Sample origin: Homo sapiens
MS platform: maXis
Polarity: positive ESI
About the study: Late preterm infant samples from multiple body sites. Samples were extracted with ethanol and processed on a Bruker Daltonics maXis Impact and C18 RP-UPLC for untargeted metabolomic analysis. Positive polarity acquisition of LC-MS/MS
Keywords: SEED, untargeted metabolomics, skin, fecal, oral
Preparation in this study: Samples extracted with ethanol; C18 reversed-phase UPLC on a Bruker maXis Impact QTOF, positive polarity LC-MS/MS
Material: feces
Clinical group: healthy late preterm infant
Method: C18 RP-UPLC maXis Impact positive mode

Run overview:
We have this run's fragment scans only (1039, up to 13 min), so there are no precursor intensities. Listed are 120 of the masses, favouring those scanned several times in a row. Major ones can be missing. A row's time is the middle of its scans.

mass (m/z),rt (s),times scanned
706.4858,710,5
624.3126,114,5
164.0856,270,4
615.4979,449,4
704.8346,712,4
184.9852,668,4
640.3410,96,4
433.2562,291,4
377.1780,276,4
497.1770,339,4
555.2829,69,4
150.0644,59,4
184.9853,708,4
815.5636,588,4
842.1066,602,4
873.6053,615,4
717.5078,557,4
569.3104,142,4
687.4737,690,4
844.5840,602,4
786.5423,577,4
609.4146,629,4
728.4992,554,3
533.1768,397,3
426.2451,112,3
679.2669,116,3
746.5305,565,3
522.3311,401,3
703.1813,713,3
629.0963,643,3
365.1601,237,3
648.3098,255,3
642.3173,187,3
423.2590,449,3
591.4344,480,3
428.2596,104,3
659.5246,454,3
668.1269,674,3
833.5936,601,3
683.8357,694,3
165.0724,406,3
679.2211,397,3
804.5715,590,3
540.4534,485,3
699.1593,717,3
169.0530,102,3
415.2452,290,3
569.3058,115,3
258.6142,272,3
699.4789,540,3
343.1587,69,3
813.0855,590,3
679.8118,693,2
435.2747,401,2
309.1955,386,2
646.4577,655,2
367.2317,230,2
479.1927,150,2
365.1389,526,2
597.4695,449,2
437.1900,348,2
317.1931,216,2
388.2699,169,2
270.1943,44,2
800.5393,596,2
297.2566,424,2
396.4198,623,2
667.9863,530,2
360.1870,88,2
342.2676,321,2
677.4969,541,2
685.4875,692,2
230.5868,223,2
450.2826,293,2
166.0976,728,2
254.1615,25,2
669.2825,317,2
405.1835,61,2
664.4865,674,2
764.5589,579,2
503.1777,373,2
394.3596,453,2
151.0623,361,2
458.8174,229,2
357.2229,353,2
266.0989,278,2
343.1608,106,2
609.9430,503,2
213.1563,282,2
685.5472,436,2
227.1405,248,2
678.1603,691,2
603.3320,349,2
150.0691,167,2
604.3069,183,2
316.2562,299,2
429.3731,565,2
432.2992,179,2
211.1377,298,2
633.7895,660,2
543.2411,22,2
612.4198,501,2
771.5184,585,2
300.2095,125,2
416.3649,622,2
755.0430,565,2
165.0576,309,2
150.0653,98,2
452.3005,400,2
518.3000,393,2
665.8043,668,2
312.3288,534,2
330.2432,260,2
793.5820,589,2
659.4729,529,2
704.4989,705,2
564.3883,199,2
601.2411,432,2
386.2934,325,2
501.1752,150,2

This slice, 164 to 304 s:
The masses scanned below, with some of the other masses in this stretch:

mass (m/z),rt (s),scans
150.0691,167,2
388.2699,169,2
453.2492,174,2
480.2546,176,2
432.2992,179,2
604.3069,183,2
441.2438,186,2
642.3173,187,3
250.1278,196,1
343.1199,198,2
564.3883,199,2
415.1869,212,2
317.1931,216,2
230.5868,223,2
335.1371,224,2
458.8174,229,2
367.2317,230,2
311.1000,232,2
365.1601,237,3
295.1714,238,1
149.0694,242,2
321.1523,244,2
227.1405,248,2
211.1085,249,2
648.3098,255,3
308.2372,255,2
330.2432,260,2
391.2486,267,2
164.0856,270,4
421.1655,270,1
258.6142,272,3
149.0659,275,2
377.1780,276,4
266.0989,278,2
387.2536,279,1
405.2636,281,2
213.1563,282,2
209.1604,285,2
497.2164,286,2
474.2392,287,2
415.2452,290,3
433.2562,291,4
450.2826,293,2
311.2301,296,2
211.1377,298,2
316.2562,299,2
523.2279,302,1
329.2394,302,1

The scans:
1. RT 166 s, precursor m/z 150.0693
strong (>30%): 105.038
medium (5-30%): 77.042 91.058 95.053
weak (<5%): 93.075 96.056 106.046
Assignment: Tentative formulas, best first: C4H12N3OS+ 0.29.

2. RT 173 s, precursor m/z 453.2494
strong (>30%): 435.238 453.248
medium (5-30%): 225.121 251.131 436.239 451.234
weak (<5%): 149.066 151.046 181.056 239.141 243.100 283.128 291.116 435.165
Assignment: Neutral losses: H2O to 435.238. Tentative formulas, best first: C26H31F2N4O+ 0.86. Top candidate: [M+H]+ of C26H30F2N4O. Assuming C26H31F2N4O+: assigned ions: 435.238 C26H29F2N4+, 239.141 C17H19O+, 225.121 C12H15F2N2+, 181.056 C9H7F2N2+.

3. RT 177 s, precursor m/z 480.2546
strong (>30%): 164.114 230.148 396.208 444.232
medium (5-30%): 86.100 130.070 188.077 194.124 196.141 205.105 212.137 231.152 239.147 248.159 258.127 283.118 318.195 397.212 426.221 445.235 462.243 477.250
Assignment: Neutral losses: 2 H2O to 444.232, 3 H2O to 426.221.

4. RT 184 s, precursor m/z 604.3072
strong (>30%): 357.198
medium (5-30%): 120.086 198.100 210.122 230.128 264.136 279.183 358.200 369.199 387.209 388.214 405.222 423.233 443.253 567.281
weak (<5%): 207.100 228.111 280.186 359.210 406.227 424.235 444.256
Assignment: Ion formula probably C26H46N5O9S+. This ion alone may not settle the call. Confidence 0.70.
Peaks:
- 230.128: C13H16N3O+
- 120.086: C5H14NS+

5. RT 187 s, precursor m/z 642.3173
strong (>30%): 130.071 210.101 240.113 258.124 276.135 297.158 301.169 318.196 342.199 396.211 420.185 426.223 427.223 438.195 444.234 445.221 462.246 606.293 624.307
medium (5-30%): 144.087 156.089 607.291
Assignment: Neutral losses: H2O to 624.307, 2 H2O to 606.293.

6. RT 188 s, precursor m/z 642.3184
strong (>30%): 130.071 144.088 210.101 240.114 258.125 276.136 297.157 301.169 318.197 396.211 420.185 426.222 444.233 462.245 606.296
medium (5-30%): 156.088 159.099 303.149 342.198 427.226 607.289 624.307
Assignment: Neutral losses: H2O to 624.307, 2 H2O to 606.296. Tentative formulas, best first: C37H44N3O7+ 0.14.

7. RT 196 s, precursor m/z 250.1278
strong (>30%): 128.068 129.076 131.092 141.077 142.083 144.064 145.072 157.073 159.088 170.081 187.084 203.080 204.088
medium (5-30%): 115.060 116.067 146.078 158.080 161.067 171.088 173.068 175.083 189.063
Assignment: Neutral losses: C2H6O to 204.088.

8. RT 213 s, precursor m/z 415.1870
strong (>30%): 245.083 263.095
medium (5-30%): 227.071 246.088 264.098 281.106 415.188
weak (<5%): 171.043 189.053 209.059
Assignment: Tentative formulas, best first: C22H27N2O6+ 0.26.

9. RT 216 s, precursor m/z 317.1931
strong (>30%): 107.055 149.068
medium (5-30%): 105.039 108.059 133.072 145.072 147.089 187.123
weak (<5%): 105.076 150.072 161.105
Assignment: No confident match or formula.

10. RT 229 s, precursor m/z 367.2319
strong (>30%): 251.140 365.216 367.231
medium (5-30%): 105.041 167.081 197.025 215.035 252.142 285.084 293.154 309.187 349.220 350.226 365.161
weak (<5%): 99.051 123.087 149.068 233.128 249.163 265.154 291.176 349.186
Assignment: Neutral losses: H2O to 349.220. Tentative formulas, best first: C18H31N4O4+ 0.10.

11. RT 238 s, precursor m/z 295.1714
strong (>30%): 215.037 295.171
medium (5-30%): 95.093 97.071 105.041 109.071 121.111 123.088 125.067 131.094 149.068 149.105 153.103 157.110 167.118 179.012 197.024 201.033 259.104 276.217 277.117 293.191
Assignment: No annotation.

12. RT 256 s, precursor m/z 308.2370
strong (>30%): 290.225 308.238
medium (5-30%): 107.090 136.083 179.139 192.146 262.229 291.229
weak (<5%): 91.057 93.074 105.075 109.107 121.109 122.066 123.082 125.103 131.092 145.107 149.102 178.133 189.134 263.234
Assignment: Neutral losses: H2O to 290.225, CH2O2 to 262.229. Tentative formulas, best first: C17H30N3O2+ 0.14.

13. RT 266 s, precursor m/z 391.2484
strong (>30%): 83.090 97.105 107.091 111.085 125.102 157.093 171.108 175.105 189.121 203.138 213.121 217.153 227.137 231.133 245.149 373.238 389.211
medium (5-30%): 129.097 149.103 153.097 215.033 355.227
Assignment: Ion formula probably C21H36NaO5+. This ion alone may not settle the call. Much of the strong signal is not assigned to this ion.

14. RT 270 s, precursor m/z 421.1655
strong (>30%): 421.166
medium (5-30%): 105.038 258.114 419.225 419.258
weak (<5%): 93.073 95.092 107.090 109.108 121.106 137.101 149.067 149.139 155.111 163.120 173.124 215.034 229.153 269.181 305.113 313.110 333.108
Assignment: Ion formula probably C23H26NaO6+. This ion alone may not settle the call.

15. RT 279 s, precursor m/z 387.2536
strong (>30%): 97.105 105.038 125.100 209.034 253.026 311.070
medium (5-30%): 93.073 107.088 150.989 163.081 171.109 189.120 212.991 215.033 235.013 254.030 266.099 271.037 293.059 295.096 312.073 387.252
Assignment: Composition C24H35O4+; not identified further. A better scan would help confirm this. Much of the strong signal is not assigned to this ion.

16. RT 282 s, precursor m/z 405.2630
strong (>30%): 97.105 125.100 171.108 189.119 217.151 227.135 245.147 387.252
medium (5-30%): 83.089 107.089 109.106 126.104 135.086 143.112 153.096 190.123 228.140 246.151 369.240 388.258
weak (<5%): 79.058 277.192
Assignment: Ion formula probably C24H37O5+. A better scan would help confirm this. Much of the strong signal is not assigned to this ion.

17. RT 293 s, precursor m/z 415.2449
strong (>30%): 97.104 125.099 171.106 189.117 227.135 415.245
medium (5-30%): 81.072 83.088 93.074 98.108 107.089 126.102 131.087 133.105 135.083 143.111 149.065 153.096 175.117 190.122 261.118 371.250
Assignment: Ion formula probably C23H36NaO5+. This ion alone may not settle the call. Much of the strong signal is not assigned to this ion.

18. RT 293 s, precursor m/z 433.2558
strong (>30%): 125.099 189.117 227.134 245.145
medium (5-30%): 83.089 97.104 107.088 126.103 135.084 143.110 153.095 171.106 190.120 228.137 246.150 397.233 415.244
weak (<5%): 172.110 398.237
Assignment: Neutral losses: H2O to 415.244, 2 H2O to 397.233.

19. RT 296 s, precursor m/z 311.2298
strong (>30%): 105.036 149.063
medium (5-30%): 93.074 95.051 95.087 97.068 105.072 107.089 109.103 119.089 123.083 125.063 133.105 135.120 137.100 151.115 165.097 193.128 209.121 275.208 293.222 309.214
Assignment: Neutral losses: H2O to 293.222, 2 H2O to 275.208. Fragments with one fitting formula: 109.103 C8H13+, 95.087 C7H11+, 95.051 C6H7O+.

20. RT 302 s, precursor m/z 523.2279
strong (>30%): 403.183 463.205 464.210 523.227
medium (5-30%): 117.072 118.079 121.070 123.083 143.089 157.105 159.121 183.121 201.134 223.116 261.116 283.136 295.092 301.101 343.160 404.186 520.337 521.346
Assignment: Neutral losses: C2H4O2 to 463.205, C6H12O6 to 343.160.

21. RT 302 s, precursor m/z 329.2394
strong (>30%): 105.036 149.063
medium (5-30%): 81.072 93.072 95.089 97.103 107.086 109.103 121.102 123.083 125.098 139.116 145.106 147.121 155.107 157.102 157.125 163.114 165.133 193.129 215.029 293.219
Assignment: Neutral losses: 2 H2O to 293.219. Fragments with one fitting formula: 121.102 C9H13+, 109.103 C8H13+, 107.086 C8H11+, 93.072 C7H9+.

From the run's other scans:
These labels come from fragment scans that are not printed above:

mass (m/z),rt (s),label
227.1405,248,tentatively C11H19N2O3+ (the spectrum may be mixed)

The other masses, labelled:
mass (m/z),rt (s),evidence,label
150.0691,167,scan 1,unknown
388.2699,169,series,"probably a PEG-type polymer or detergent, one of a series 44.026 Da apart in neutral mass"
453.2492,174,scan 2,unknown
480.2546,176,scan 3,unknown
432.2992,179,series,"probably a PEG-type polymer or detergent, one of a series 44.026 Da apart in neutral mass"
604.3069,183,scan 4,tentatively C26H46N5O9S+
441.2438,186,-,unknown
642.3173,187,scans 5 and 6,unknown
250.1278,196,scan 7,unknown
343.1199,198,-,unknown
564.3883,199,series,"probably a PEG-type polymer or detergent, one of a series 44.026 Da apart in neutral mass"
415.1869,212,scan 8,unknown
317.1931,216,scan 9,unknown
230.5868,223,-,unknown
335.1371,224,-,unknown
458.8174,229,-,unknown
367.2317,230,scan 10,unknown
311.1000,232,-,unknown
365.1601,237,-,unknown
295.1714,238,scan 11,unknown
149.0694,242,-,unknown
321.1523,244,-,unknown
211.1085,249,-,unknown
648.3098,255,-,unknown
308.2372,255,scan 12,unknown
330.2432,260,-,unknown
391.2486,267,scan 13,tentatively C21H36NaO5+ (the spectrum may be mixed)
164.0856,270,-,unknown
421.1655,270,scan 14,tentatively C23H26NaO6+
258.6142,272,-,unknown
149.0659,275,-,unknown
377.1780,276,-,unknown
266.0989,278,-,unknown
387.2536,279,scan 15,probably C24H35O4+ (the spectrum may be mixed)
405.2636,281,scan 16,tentatively C24H37O5+ (the spectrum may be mixed)
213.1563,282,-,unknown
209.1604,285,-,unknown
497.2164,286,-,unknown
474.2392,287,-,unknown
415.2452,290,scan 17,tentatively C23H36NaO5+ (the spectrum may be mixed)
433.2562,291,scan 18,unknown
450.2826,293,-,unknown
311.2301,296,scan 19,unknown
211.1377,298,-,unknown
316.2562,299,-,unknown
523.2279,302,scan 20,unknown
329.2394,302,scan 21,unknown